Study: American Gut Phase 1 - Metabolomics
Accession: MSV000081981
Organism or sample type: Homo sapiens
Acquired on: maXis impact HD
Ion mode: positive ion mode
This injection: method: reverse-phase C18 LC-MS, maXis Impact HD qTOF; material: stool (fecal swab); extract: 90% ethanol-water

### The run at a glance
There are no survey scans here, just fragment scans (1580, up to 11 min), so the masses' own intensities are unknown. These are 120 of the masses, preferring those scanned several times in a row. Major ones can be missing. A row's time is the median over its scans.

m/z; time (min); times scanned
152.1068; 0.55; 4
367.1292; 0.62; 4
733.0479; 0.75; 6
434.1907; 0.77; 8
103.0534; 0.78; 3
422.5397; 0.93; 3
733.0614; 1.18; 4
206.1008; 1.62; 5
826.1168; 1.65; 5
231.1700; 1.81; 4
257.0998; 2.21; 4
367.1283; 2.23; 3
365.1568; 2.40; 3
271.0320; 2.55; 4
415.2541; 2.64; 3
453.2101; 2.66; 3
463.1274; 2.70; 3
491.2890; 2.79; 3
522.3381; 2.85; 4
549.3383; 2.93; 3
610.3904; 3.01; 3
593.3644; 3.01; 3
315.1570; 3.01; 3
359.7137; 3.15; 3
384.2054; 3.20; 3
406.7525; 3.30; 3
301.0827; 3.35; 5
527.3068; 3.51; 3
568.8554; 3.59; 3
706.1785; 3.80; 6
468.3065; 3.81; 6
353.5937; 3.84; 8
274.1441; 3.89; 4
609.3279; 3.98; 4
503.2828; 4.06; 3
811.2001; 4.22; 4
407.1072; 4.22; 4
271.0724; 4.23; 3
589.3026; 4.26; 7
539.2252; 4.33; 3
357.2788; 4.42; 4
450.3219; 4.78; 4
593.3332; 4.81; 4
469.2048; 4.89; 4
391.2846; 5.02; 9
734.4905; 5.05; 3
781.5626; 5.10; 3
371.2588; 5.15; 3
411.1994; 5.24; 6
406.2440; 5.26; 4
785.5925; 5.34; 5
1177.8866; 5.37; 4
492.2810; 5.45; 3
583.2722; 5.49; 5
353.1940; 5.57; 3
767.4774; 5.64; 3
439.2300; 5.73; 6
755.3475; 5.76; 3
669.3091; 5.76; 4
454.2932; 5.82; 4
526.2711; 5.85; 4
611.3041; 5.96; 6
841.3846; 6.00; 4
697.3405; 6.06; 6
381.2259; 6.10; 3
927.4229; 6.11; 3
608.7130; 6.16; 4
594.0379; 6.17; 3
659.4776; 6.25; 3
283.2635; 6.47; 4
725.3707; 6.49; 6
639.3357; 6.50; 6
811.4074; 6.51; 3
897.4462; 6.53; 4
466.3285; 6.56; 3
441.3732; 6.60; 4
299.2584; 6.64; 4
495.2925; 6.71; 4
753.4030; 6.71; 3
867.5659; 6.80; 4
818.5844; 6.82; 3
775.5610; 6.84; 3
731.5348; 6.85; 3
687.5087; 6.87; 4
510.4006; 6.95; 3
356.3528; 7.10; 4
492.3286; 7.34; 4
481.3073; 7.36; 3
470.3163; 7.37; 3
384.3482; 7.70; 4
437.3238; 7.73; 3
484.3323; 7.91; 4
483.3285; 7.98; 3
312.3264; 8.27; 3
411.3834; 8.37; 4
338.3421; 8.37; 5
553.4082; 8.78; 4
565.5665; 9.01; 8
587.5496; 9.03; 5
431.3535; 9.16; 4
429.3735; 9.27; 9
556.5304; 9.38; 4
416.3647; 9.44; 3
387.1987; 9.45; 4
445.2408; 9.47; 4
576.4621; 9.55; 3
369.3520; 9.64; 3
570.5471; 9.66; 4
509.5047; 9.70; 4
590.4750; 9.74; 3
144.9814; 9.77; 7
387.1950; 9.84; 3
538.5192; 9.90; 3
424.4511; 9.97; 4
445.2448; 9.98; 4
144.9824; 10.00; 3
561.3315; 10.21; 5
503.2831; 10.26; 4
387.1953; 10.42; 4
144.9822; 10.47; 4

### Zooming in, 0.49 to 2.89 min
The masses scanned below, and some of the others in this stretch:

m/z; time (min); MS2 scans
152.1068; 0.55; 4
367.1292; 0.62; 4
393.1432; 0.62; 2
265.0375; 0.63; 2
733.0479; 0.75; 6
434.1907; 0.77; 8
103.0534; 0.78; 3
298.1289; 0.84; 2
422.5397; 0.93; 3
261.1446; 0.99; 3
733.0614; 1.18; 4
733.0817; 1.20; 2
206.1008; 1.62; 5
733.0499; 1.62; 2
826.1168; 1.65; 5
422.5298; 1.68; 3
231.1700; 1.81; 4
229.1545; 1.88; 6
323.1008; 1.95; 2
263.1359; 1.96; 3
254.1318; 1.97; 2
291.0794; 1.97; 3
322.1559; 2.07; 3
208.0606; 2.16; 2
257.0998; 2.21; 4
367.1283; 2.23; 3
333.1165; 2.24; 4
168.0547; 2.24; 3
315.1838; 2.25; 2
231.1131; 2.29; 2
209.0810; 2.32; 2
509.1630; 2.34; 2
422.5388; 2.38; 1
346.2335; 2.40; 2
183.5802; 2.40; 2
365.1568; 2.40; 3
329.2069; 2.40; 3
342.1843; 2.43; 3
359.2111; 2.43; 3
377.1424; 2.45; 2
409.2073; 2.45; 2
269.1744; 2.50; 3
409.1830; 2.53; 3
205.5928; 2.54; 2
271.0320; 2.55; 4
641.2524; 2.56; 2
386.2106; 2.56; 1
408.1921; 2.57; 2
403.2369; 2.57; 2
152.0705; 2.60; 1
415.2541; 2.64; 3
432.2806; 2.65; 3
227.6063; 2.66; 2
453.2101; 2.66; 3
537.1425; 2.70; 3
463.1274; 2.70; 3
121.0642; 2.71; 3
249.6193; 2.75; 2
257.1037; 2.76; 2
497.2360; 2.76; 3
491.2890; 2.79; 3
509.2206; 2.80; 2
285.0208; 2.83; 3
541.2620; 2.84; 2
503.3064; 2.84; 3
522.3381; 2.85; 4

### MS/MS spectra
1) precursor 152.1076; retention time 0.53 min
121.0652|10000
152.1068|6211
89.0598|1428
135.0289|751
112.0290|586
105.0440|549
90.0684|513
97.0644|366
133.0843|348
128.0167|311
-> Best ion formula, uncertain: C9H14NO+. A better scan would help confirm this. Estimated probability 0.85.
Peak assignments: 121.0652: C8H9O+ (loss of CH5N); 152.1068: C9H14NO+ precursor

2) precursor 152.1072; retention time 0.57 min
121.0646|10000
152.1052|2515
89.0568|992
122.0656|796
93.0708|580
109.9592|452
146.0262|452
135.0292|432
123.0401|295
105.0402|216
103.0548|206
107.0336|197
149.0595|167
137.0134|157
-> The ion is C9H14NO+. A better scan would help confirm this. Estimated probability 0.98.
Peak assignments: 93.0708: C7H9+ (loss of C2H5NO); 121.0646: C8H9O+ (loss of CH5N); 152.1052: C9H14NO+ precursor

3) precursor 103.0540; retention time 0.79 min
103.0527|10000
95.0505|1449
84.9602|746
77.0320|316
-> The ion is C8H7+. A better scan would help confirm this.

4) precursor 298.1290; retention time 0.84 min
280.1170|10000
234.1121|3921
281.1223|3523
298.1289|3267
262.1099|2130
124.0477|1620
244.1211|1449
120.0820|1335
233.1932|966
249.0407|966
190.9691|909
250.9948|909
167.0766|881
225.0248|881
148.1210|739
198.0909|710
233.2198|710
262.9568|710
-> Best ion formula, uncertain: C14H20NO6+. Estimated probability 0.52.
Peak assignments: 198.0909: C13H12NO+; 234.1121: C13H16NO3+ (loss of CH2O2 + H2O); 280.1170: C14H18NO5+ (loss of H2O); 298.1289: C14H20NO6+ precursor

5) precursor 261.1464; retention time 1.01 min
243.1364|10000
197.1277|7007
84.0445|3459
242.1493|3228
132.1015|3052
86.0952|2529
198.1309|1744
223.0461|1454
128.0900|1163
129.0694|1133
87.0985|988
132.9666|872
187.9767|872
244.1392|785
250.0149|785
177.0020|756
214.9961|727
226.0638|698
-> Neutral losses: H2O to 243.1364. Small ions: 129.0694 C10H9+, 84.0445 C4H6NO+. Often a marker: 84.0445 (glutamate or glutamine fragment); isomers are possible.

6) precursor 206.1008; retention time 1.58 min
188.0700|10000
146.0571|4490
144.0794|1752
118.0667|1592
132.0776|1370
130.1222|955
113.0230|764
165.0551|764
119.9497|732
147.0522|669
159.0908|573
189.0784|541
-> Small ions: 130.1222 C7H16NO+.

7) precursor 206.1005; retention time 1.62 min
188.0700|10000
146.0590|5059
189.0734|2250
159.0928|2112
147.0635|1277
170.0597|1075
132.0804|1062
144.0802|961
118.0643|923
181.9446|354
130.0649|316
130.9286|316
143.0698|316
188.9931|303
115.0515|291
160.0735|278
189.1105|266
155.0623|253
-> [M+H]+ of C11H12N2O2, probably Tryptophan, NC(Cc1c[nH]c2ccccc12)C(=O)O. Estimated probability 0.79. Likely class: Indoles and derivatives. What was isolated is the M+1 isotope of that ion.

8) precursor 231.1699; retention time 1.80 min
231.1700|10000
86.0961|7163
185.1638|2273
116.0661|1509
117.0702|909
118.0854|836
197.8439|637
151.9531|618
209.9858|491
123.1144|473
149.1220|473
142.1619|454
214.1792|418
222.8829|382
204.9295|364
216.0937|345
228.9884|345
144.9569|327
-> C11H23N2O3+; most likely C11H22N2O3 as [M+H]+. No structure assigned. Estimated probability 0.92. Likely class: Carboxylic acids and derivatives. A better scan would help confirm this.
Peak assignments: 86.0961: C5H12N+ (loss of C6H11NO3); 117.0702: C9H9+; 118.0854: C5H12NO2+ (loss of C6H11NO); 185.1638: C10H21N2O+ (loss of CH2O2); 231.1700: C11H23N2O3+ precursor

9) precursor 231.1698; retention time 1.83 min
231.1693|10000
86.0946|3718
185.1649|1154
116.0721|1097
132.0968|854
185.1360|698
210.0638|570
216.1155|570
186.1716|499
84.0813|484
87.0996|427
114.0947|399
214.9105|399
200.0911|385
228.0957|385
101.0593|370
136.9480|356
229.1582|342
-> The ion is C11H23N2O3+. A better scan would help confirm this.

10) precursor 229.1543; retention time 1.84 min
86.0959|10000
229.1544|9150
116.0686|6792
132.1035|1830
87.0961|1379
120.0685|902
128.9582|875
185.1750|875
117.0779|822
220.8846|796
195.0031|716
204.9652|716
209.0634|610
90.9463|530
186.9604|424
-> The ion is C11H21N2O3+. A better scan would help confirm this.

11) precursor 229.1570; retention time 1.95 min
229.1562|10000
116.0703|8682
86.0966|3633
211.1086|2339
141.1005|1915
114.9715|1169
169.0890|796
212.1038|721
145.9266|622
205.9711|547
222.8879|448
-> Not annotated.

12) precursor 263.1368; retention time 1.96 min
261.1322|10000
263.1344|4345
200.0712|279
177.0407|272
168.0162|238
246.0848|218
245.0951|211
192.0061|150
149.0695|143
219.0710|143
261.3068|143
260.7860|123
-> Best ion formula, uncertain: C12H20N2NaO3+. Another ion of the same compound would help confirm this.

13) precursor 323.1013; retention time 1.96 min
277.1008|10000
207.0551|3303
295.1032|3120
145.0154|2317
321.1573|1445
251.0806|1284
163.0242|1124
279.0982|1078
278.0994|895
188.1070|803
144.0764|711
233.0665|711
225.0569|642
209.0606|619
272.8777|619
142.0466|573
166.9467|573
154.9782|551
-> Best ion formula, uncertain: C11H20N2O7P+. A better scan would help confirm this.

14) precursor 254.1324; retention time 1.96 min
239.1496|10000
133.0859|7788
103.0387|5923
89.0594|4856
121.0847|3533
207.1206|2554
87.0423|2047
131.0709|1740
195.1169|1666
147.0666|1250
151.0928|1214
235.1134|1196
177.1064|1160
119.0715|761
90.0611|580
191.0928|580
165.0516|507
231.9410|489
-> Small ions: 103.0387 C4H7O3+, 89.0594 C4H9O2+. Often a marker: 89.0594 (polyethylene glycol unit); isomers are possible.

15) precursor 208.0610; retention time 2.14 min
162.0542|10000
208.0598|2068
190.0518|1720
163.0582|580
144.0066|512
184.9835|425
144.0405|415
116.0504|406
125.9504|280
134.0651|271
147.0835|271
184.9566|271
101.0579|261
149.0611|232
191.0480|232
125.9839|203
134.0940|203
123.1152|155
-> C10H10NO4+; most likely C10H9NO4 as [M+H]+. No structure assigned. A better scan would help confirm this. Estimated probability 0.89.
Peak assignments: 162.0542: C9H8NO2+ (loss of CH2O2); 208.0598: C10H10NO4+ precursor

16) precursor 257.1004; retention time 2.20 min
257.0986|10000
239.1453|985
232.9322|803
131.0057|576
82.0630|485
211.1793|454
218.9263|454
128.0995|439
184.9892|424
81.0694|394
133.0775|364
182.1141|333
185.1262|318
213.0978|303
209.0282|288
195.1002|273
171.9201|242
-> Neutral losses: C6H8O6 to 81.0694. Small ions: 81.0694 C6H9+.

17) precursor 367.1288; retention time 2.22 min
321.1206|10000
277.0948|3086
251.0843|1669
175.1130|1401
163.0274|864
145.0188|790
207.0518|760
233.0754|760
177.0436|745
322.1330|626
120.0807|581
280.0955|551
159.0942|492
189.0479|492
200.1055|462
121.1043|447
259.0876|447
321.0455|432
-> Best ion formula, uncertain: C20H19N2O5+. A better scan would help confirm this.

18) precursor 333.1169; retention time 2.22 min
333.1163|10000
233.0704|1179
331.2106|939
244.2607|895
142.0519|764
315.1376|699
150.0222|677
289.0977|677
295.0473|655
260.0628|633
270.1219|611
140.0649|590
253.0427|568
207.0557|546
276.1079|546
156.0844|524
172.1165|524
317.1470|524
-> Best ion formula, uncertain: C12H22NaO9+. A better scan would help confirm this.

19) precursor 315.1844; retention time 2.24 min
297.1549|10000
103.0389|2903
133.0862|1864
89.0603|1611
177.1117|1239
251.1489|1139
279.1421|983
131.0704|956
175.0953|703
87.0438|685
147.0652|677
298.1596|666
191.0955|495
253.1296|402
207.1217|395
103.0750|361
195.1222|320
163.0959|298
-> Likely magnesium adduct ion: MgC15H31O3S+. Estimated probability 0.50.

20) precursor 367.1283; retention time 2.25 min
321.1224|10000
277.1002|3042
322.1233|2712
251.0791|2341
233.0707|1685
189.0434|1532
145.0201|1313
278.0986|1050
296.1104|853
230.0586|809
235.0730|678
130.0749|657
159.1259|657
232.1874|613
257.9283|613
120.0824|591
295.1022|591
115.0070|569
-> Best ion formula, uncertain: C20H19N2O5+. A better scan would help confirm this. Estimated probability 0.81.
Peak assignments: 233.0707: C15H9N2O+ (loss of C5H10O4); 251.0791: C12H13NO5+•; 321.1224: C19H17N2O3+ (loss of CH2O2)

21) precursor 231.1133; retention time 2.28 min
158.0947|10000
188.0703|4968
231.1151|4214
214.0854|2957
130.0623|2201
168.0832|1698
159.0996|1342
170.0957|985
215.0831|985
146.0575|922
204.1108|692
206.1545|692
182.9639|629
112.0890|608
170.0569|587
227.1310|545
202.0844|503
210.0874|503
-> The ion is C13H15N2O2+. A better scan would help confirm this. Much of the strong signal is not assigned to this ion.

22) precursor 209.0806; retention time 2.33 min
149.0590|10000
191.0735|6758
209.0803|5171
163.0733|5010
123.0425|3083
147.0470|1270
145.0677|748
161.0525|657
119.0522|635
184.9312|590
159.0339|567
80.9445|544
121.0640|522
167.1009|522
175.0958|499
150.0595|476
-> Best ion formula, uncertain: C11H13O4+. A better scan would help confirm this.

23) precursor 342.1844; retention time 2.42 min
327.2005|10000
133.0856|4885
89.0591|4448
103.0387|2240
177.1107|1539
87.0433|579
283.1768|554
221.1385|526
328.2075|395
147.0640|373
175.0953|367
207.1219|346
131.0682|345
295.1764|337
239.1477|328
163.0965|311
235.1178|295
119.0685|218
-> Likely magnesium adduct ion: MgC18H28N3S+. Estimated probability 0.64.

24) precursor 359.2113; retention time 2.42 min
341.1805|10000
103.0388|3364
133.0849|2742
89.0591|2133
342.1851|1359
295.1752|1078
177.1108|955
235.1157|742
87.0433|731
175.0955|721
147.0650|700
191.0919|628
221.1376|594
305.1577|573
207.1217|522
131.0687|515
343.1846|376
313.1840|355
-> Likely magnesium adduct ion: MgC17H35O4S+. Estimated probability 0.81.

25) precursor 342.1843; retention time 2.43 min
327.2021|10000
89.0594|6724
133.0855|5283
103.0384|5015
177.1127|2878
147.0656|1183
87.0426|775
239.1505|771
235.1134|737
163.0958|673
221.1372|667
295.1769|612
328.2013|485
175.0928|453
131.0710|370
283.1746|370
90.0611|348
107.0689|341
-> Likely magnesium adduct ion: MgC18H28N3S+. Estimated probability 0.64.

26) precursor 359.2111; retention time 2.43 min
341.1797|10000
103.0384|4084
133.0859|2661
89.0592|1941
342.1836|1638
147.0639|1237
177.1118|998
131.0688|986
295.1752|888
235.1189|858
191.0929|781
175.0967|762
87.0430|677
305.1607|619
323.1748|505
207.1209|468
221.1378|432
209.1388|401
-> Likely magnesium adduct ion: MgC17H35O4S+. Estimated probability 0.81.

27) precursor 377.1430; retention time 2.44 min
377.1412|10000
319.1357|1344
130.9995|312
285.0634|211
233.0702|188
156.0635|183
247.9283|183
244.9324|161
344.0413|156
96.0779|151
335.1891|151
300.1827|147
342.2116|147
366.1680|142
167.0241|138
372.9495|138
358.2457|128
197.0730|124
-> Best ion formula, uncertain: C14H26NaO10+. A better scan would help confirm this.

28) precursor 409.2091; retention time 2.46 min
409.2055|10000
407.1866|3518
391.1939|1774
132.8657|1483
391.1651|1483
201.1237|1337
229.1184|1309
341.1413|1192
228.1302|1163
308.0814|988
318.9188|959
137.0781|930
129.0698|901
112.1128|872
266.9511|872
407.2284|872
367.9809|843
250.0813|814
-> Small ions: 129.0698 C10H9+.

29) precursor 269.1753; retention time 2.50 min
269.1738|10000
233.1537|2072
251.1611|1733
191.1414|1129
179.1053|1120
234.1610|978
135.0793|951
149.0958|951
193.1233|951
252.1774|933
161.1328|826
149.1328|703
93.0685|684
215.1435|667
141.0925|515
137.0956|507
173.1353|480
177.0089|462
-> The ion is C15H25O4+. A better scan would help confirm this.

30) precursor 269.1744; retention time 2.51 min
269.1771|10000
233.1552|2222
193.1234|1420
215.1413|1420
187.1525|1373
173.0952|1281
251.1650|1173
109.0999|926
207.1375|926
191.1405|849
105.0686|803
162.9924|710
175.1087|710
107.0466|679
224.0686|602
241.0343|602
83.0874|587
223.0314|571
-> Neutral losses: 3 H2O to 215.1413.

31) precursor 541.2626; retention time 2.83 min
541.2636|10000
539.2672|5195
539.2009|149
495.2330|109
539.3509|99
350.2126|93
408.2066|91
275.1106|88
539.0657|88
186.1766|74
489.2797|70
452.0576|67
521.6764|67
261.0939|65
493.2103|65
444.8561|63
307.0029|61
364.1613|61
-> Best ion formula, uncertain: C22H46KO12+. Another ion of the same compound would help confirm this.

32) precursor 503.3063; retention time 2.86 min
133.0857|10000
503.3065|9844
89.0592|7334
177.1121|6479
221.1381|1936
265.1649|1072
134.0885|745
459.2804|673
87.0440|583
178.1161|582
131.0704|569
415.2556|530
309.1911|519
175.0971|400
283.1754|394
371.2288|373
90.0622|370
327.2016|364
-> [M+H]+ of undecaethylene glycol (C22H46O12); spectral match. OCCOCCOCCOCCOCCOCCOCCOCCOCCOCCOCCO. (Organic oxygen compounds > Organooxygen compounds).
Peak assignments: 87.0440: C4H7O2+; 89.0592: C4H9O2+ (piece *CCOCCO); 131.0704: C6H11O3+; 133.0857: C6H13O3+ (piece *CCOCCOCCO); 175.0971: C8H15O4+; 177.1121: C8H17O4+ (piece *CCOCCOCCOCCO); 221.1381: C10H21O5+ (piece *CCOCCOCCOCCOCCO); 265.1649: C12H25O6+ (piece *CCOCCOCCOCCOCCOCCO); 283.1754: C12H27O7+ (piece *OCCOCCOCCOCCOCCOCCO); 327.2016: C14H31O8+ (piece *OCCOCCOCCOCCOCCOCCOCCO); 459.2804: C20H43O11+ (loss of C2H4O); 503.3065: C22H47O12+ precursor

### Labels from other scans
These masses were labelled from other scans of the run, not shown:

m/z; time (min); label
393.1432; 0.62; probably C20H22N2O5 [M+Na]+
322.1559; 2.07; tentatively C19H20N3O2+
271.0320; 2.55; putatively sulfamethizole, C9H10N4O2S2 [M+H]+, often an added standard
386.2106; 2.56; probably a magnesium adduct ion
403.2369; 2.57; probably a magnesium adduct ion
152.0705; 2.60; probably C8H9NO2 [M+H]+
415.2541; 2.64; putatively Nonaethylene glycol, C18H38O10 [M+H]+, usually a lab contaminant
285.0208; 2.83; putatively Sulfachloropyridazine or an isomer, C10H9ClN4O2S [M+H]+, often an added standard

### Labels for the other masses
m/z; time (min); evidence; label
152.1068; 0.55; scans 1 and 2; tentatively C9H14NO+
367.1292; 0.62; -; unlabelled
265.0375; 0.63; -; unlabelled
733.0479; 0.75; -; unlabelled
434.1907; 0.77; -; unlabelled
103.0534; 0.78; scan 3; probably C8H7+
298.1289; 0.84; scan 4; tentatively C14H20NO6+
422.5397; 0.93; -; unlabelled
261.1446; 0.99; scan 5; unlabelled
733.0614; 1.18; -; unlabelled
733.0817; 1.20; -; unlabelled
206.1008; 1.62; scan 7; perhaps an isotope peak of C11H13N2O2+
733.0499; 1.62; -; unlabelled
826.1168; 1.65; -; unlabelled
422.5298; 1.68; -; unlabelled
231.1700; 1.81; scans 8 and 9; probably C11H22N2O3 [M+H]+
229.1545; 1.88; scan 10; probably C11H21N2O3+
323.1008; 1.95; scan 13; tentatively C11H20N2O7P+
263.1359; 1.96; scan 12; tentatively C12H20N2NaO3+
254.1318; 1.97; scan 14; unlabelled
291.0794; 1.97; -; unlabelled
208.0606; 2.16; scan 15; probably C10H9NO4 [M+H]+
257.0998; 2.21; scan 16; unlabelled
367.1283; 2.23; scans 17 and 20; tentatively C20H19N2O5+
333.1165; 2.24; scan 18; tentatively C12H22NaO9+
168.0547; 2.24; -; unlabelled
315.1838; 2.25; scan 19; probably a magnesium adduct ion
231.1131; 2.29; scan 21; probably C13H15N2O2+ (the spectrum may be mixed)
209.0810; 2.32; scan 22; tentatively C11H13O4+
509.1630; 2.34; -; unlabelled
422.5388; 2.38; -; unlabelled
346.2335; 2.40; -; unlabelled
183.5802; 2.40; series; likely a PEG-type polymer or detergent, in a series with steps of C2H4O
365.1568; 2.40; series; likely a PEG-type polymer or detergent, in a series with steps of C2H4O
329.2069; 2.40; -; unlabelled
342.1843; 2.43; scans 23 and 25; probably a magnesium adduct ion
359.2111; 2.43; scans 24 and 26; probably a magnesium adduct ion
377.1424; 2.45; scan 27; tentatively C14H26NaO10+
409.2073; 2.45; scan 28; unlabelled
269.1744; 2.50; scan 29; probably C15H25O4+
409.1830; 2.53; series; likely a PEG-type polymer or detergent, in a series with steps of C2H4O
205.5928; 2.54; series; likely a PEG-type polymer or detergent, in a series with steps of C2H4O
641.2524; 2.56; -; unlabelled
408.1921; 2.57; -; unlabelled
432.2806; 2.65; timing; probably [M+NH4]+ of the molecule that gives 415.2541 (putatively Nonaethylene glycol), usually a lab contaminant
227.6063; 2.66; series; likely a PEG-type polymer or detergent, in a series with steps of C2H4O
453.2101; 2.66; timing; probably [M+K]+ of the molecule that gives 415.2541 (putatively Nonaethylene glycol), usually a lab contaminant
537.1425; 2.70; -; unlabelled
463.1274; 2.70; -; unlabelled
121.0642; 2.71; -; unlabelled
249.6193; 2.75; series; likely a PEG-type polymer or detergent, in a series with steps of C2H4O
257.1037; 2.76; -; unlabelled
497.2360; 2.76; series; likely a PEG-type polymer or detergent, in a series with steps of C2H4O
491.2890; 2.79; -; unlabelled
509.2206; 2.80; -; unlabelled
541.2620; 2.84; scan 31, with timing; probably [M+K]+ of the molecule that gives 503.3064 (putatively undecaethylene glycol), usually a lab contaminant
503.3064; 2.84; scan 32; putatively undecaethylene glycol, C22H46O12 [M+H]+, usually a lab contaminant
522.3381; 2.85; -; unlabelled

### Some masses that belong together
- At 2.64 min, 3 masses probably come from one molecule, putatively Nonaethylene glycol (C18H38O10), usually a lab contaminant: 415.2541 [M+H]+, 432.2806 [M+NH4]+ and 453.2101 [M+K]+.
- At 2.84 min, 2 masses probably come from one molecule, putatively undecaethylene glycol (C22H46O12), usually a lab contaminant: 503.3064 [M+H]+ and 541.2620 [M+K]+.